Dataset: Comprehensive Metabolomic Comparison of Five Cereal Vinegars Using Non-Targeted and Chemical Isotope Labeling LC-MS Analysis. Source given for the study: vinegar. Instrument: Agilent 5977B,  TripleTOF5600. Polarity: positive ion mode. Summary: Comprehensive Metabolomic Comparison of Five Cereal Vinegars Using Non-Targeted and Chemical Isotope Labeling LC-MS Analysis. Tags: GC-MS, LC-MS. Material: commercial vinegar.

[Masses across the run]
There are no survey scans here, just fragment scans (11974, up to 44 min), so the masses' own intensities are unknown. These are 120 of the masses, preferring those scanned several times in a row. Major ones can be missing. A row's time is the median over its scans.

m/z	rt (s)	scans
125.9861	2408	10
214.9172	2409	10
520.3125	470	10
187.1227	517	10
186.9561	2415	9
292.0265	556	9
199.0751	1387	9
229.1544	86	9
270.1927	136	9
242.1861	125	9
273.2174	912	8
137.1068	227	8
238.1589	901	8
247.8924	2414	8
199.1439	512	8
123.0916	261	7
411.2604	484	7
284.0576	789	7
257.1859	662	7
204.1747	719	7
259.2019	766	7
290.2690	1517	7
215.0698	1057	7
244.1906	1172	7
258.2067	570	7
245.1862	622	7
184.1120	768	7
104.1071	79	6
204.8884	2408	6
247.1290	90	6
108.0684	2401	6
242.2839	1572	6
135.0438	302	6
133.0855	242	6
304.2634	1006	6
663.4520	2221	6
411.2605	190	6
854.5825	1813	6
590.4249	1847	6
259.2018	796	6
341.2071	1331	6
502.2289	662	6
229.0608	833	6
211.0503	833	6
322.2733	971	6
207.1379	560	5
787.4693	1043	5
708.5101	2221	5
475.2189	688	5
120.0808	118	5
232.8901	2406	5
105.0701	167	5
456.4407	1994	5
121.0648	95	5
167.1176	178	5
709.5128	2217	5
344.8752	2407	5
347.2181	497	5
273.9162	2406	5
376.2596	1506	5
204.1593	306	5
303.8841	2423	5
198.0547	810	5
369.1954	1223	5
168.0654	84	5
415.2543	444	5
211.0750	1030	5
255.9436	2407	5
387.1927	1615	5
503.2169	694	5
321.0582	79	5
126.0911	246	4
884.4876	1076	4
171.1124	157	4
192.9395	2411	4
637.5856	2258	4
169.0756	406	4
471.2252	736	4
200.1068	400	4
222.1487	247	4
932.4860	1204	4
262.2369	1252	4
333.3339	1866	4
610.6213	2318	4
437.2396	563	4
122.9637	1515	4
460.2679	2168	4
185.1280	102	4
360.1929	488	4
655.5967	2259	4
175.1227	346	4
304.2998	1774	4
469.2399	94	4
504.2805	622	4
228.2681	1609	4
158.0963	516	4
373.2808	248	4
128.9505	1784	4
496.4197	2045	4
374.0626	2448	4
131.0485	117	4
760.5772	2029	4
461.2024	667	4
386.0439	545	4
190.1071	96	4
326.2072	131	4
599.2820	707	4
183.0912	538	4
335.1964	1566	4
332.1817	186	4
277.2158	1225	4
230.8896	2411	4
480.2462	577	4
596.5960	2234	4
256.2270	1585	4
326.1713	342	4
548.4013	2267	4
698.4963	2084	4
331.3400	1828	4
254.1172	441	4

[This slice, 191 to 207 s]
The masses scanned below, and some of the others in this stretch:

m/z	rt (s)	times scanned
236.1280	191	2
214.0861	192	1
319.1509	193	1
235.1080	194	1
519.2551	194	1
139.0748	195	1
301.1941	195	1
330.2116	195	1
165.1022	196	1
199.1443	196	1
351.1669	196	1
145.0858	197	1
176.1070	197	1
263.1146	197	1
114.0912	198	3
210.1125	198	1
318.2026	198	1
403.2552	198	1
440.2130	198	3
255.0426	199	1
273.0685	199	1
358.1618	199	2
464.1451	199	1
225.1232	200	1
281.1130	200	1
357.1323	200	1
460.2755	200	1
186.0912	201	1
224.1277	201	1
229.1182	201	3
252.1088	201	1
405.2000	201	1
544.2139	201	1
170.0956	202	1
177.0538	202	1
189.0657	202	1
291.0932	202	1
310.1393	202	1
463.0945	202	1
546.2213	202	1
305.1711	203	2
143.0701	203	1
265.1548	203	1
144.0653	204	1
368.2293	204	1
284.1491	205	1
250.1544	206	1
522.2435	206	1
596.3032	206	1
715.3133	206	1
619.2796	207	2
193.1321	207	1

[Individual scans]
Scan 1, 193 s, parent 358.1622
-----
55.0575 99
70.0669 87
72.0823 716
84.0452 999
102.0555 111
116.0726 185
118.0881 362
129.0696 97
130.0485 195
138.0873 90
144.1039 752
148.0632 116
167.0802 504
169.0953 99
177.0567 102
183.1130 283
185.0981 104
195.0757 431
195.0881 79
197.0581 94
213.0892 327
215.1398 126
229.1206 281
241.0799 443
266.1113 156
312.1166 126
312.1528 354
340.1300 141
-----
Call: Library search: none. Formula: undetermined. Neutral losses: C5H7NO3 to 229.1206. Low-mass fragments fit 129.0696 C10H9+, 102.0555 C4H8NO2+, 84.0452 C4H6NO+. Often a marker: 84.0452 (glutamate or glutamine fragment); isomers are possible.

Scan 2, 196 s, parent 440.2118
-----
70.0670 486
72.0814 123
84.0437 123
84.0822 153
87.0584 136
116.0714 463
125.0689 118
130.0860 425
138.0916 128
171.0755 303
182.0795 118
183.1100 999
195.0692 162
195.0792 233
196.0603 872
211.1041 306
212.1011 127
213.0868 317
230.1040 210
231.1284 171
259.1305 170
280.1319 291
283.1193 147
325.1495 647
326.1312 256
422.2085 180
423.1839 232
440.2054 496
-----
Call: Ion C19H30N5O7+, likely [M+H]+ of C19H29N5O7; structure open. A better scan would help confirm this. Estimated probability 0.90.
Peak assignments: 72.0814 = C4H10N+; 84.0437 = C4H6NO+; 116.0714 = C5H10NO2+; 130.0860 = C6H12NO2+; 138.0916 = C8H12NO+; 183.1100 = C4H15N4O4+; 195.0692 = C13H9NO+•; 195.0792 = C12H9N3+•; 196.0603 = C9H10NO4+; 211.1041 = C5H15N4O5+; 213.0868 = C9H13N2O4+; 259.1305 = C11H19N2O5+; 283.1193 = C14H19O6+; 325.1495 = C14H21N4O5+

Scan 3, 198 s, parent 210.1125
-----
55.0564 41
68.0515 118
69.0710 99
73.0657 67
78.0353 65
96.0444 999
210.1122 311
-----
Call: Best ion formula, uncertain: C11H16NO3+. Estimated probability 0.58.
Peak assignments: 69.0710 = C5H9+; 73.0657 = C4H9O+; 96.0444 = C5H6NO+; 210.1122 = C11H16NO3+ precursor
Possible structures for C11H15NO3 [M+H]+ (probability): 6-(4-oxo-1-pyridinyl)hexanoic acid, O=C(O)CCCCCn1ccc(=O)cc1, p=0.11; 6-pyridin-3-yloxyhexanoic acid, O=C(O)CCCCCOc1cccnc1, p=0.05; not listed, p=0.84

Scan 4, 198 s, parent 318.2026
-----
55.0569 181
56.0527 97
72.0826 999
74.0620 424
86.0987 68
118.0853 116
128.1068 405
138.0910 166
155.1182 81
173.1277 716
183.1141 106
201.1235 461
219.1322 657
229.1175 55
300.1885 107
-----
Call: Best ion formula, uncertain: C14H28N3O5+. Another ion of the same compound would help confirm this.

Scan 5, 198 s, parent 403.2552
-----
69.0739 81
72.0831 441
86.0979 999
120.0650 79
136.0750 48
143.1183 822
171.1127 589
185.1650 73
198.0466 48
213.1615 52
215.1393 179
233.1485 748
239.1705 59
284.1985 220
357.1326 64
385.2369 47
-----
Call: Ion C18H35N4O6+, likely [M+H]+ of C18H34N4O6; structure open. Estimated probability 0.96.
Peak assignments: 120.0650 = C4H10NO3+; 136.0750 = C8H10NO+; 143.1183 = C7H15N2O+; 171.1127 = C8H15N2O2+; 185.1650 = C10H21N2O+; 213.1615 = C11H21N2O2+; 215.1393 = C10H19N2O3+; 233.1485 = C10H21N2O4+; 239.1705 = C8H23N4O4+; 284.1985 = C14H26N3O3+

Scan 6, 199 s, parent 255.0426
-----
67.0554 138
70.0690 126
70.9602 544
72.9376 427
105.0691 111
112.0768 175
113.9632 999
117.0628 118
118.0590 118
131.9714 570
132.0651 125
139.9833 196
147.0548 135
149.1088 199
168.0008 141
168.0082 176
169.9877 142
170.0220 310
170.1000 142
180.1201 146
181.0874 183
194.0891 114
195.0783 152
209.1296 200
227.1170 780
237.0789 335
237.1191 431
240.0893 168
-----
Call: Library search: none. Formula: undetermined. Low-mass fragments fit 112.0768 C6H10NO+, 67.0554 C5H7+.

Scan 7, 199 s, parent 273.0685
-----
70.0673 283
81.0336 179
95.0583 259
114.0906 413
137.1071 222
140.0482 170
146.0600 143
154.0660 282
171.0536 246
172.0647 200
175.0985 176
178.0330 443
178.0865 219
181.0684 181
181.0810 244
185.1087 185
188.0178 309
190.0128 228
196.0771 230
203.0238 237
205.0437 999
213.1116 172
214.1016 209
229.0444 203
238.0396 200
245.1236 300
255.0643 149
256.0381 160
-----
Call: Best ion formula, uncertain: C14H13N2O2S+.

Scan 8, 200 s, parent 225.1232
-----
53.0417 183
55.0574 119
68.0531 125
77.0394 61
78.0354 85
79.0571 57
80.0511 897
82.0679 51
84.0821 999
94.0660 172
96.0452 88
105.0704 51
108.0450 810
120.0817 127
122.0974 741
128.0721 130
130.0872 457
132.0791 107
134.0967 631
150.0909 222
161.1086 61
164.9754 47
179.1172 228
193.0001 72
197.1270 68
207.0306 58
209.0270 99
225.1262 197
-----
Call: Ion C11H17N2O3+, likely [M+H]+ of C11H16N2O3; structure open. Estimated probability 0.99. Likely class: Carboxylic acids and derivatives.
Peak assignments: 77.0394 = C6H5+; 94.0660 = C6H8N+; 96.0452 = C5H6NO+; 105.0704 = C8H9+; 108.0450 = C6H6NO+; 120.0817 = C8H10N+; 122.0974 = C8H12N+; 130.0872 = C6H12NO2+ (C5H5NO lost); 134.0967 = C9H12N+ (C2H5NO3 lost); 150.0909 = C9H12NO+ (C2H5NO2 lost); 161.1086 = C10H13N2+ (CH2O2 + H2O lost); 179.1172 = C10H15N2O+ (CH2O2 lost); 225.1262 = C11H17N2O3+ precursor

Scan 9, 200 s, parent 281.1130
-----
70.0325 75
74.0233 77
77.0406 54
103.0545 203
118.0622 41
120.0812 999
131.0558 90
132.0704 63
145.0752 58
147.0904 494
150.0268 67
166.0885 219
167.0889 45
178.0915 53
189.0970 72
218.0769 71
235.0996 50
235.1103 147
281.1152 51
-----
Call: Ion C13H17N2O5+, likely [M+H]+ of C13H16N2O5; structure open. Estimated probability 0.95. Likely class: Carboxylic acids and derivatives.
Peak assignments: 74.0233 = C2H4NO2+; 103.0545 = C8H7+; 120.0812 = C8H10N+; 145.0752 = C9H9N2+; 281.1152 = C13H17N2O5+ precursor
Possible structures for C13H16N2O5 [M+H]+ (probability): H-phe-asp-oh, NC(Cc1ccccc1)C(=O)NC(CC(=O)O)C(=O)O, p=0.13; Asp-Phe, NC(CC(=O)O)C(=O)NC(Cc1ccccc1)C(=O)O, p=0.07; beta-aspartyl-phenylalanine, NC(CC(=O)NC(Cc1ccccc1)C(=O)O)C(=O)O, p=0.04; not listed, p=0.76

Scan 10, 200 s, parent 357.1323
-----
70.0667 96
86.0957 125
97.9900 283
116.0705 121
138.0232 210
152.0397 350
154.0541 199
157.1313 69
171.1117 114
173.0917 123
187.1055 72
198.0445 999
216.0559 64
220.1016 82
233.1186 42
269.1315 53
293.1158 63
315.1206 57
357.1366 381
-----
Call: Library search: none. Formula: undetermined. Neutral losses: C8H13NO5 to 154.0541. Low-mass fragments fit 116.0705 C5H10NO2+, 86.0957 C5H12N+.

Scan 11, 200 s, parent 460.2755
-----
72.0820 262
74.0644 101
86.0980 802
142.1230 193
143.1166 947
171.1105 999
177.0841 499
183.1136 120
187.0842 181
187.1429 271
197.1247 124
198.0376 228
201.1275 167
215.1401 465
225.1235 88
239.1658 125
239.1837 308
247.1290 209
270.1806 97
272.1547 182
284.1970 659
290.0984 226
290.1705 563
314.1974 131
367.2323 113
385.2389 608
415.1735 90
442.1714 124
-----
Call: Best ion formula, uncertain: C20H38N5O7+. Estimated probability 0.54.
Peak assignments: 72.0820 = C4H10N+; 142.1230 = C8H16NO+; 183.1136 = C9H15N2O2+; 197.1247 = C5H17N4O4+; 198.0376 = C6H6N4O4+•; 201.1275 = C14H17O+; 215.1401 = C10H19N2O3+; 225.1235 = C11H17N2O3+; 239.1658 = C14H23O3+; 247.1290 = C10H19N2O5+; 270.1806 = C13H24N3O3+; 284.1970 = C14H26N3O3+; 290.0984 = C10H16N3O7+; 290.1705 = C12H24N3O5+

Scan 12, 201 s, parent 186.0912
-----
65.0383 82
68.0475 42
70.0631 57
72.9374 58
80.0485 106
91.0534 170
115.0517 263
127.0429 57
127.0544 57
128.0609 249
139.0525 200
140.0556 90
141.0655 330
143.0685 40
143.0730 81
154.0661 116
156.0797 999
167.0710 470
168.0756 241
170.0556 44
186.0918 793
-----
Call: Best ion formula, uncertain: C12H12NO+. This spectrum alone may not be enough to confirm it.

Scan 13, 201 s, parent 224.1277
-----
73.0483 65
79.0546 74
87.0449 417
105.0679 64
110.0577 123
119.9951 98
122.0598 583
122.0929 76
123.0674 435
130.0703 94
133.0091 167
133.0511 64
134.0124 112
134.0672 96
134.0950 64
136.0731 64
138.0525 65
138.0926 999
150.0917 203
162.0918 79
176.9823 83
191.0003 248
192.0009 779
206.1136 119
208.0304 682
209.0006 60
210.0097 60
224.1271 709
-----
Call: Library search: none. Formula: undetermined. Low-mass fragments fit 138.0926 C8H12NO+, 87.0449 C4H7O2+, 79.0546 C6H7+.

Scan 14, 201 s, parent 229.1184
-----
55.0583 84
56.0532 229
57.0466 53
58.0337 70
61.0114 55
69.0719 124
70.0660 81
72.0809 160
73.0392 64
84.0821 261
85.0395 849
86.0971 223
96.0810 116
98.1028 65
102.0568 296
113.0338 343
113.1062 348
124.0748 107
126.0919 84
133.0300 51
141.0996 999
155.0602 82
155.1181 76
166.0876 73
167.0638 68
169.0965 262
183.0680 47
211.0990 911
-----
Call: The ion is C10H17N2O4+. A better scan would help confirm this.

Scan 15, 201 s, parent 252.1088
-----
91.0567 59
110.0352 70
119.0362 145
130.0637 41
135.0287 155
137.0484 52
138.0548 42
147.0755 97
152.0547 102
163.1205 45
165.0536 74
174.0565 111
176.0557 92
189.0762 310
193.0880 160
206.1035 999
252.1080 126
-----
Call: Ion C10H14N5O3+, likely [M+H]+ of C10H13N5O3; structure open. Estimated probability 0.94. Likely class: Carboxylic acids and derivatives.
Peak assignments: 110.0352 = C4H4N3O+; 119.0362 = C5H3N4+; 138.0548 = C7H8NO2+; 189.0762 = C9H9N4O+ (CH5NO2 lost); 206.1035 = C9H12N5O+ (CH2O2 lost); 252.1080 = C10H14N5O3+ precursor

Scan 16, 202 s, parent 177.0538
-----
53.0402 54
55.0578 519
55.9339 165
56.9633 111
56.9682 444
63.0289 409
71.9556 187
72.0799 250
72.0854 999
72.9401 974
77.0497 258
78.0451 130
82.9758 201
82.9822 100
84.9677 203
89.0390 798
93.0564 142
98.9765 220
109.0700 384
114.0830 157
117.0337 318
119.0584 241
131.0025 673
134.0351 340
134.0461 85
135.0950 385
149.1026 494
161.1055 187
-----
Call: Best ion formula, uncertain: C10H9O3+. Possibly formed in the source. Some main peaks are unassigned, so the spectrum may be mixed.

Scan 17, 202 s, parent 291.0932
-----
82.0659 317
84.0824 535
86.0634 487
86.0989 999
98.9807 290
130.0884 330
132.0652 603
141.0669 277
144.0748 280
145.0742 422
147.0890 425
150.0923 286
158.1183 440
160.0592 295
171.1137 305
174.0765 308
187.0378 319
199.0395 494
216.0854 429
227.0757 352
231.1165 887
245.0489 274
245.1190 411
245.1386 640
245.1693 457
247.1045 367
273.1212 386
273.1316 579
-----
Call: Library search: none. Formula: undetermined. Neutral losses: CO2 to 247.1045. Low-mass fragments fit 150.0923 C9H12NO+, 132.0652 C5H10NO3+, 82.0659 C5H8N+.

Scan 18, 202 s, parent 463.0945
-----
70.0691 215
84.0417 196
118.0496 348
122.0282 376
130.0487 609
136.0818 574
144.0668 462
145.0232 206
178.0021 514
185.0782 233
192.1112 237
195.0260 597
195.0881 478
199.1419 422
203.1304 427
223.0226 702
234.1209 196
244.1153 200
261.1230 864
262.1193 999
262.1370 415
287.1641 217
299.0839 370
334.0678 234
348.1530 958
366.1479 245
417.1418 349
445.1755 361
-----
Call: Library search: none. Formula: undetermined. Low-mass fragments fit 118.0496 C4H8NO3+.

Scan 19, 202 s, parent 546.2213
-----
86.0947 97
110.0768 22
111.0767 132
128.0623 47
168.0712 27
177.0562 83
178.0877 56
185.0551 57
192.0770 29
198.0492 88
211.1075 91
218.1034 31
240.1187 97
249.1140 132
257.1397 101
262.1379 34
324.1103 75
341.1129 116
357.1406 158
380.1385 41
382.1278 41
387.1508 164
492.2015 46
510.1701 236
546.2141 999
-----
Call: Best ion formula, uncertain: C24H30N7O8+. What was isolated is the M+2 isotope of that ion. Estimated probability 0.78.

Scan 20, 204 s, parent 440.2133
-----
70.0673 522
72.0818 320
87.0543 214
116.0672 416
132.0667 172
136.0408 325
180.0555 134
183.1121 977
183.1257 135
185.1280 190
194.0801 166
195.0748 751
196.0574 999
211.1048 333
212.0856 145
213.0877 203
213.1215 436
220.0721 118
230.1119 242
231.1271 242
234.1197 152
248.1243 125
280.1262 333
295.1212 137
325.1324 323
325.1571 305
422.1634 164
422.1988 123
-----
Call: Ion C19H30N5O7+, likely [M+H]+ of C19H29N5O7; structure open. A better scan would help confirm this. Estimated probability 0.92.
Peak assignments: 72.0818 = C4H10N+; 132.0667 = C5H10NO3+; 180.0555 = C11H6N3+; 185.1280 = C9H17N2O2+; 196.0574 = C4H10N3O6+; 211.1048 = C5H15N4O5+; 213.0877 = C9H13N2O4+; 213.1215 = C8H15N5O2+•; 220.0721 = C10H10N3O3+; 231.1271 = C14H17NO2+•; 234.1197 = C7H16N5O4+; 248.1243 = C9H18N3O5+; 280.1262 = C8H18N5O6+

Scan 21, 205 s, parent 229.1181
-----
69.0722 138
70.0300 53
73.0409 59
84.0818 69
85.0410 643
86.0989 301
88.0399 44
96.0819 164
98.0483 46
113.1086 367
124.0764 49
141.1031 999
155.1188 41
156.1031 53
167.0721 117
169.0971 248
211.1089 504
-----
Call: Ion C10H17N2O4+, likely [M+H]+ of C10H16N2O4; structure open. Estimated probability 0.96. Likely class: Carboxylic acids and derivatives.
Peak assignments: 70.0300 = C3H4NO+; 84.0818 = C5H10N+; 88.0399 = C3H6NO2+; 96.0819 = C6H10N+; 113.1086 = C6H13N2+; 124.0764 = C7H10NO+; 141.1031 = C7H13N2O+ (C3H4O3 lost); 155.1188 = C8H15N2O+ (C2H2O3 lost); 156.1031 = C8H14NO2+ (C2H3NO2 lost); 169.0971 = C8H13N2O2+ (C2H4O2 lost); 211.1089 = C10H15N2O3+ (H2O lost)
Possible structures for C10H16N2O4 [M+H]+ (probability): 2-(5-butan-2-yl-3,6-dioxopiperazin-2-yl)acetic acid, CCC(C)C1NC(=O)C(CC(=O)O)NC1=O (in silico), p=0.10; CC(C)CC1NC(=O)C(CC(=O)O)NC1=O, p=0.09; not listed, p=0.81

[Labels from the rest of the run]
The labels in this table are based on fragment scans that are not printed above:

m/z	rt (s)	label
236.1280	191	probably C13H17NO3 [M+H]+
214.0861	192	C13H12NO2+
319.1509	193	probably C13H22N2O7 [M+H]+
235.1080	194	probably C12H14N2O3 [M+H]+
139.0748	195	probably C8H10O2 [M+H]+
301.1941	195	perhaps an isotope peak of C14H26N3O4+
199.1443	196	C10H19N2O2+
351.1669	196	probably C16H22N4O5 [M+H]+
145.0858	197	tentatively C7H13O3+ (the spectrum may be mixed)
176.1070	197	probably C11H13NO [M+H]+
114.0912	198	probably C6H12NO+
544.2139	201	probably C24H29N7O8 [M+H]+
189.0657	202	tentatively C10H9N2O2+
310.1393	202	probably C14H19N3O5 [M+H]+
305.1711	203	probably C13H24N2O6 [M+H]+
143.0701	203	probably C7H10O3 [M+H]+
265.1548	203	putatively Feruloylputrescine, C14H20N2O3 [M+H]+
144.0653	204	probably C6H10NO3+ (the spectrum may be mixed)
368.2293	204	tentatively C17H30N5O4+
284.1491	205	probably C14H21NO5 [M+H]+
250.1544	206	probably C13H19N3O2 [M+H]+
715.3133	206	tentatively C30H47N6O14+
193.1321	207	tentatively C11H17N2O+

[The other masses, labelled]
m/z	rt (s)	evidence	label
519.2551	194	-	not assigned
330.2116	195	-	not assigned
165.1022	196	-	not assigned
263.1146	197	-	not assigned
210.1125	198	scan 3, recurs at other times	tentatively C11H16NO3+ (perhaps background, or a peak's tail)
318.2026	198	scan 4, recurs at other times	tentatively C14H28N3O5+ (perhaps background, or a peak's tail)
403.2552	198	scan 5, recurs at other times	probably C18H34N4O6 [M+H]+ (perhaps background, or a peak's tail)
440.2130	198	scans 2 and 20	probably C19H29N5O7 [M+H]+
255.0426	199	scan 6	not assigned
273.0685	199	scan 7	tentatively C14H13N2O2S+
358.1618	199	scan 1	not assigned
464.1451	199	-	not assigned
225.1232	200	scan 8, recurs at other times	probably C11H16N2O3 [M+H]+ (perhaps background, or a peak's tail)
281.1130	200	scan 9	probably C13H16N2O5 [M+H]+
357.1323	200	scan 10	not assigned
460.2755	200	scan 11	tentatively C20H38N5O7+
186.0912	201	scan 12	tentatively C12H12NO+
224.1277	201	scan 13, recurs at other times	not assigned (perhaps background, or a peak's tail)
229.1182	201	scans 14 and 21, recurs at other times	probably C10H16N2O4 [M+H]+ (perhaps background, or a peak's tail)
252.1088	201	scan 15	probably C10H13N5O3 [M+H]+
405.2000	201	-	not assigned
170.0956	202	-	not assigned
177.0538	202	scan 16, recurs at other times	tentatively C10H9O3+ (the spectrum may be mixed) (perhaps background, or a peak's tail)
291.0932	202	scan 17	not assigned
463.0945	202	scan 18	not assigned
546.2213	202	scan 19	perhaps an isotope peak of C24H30N7O8+
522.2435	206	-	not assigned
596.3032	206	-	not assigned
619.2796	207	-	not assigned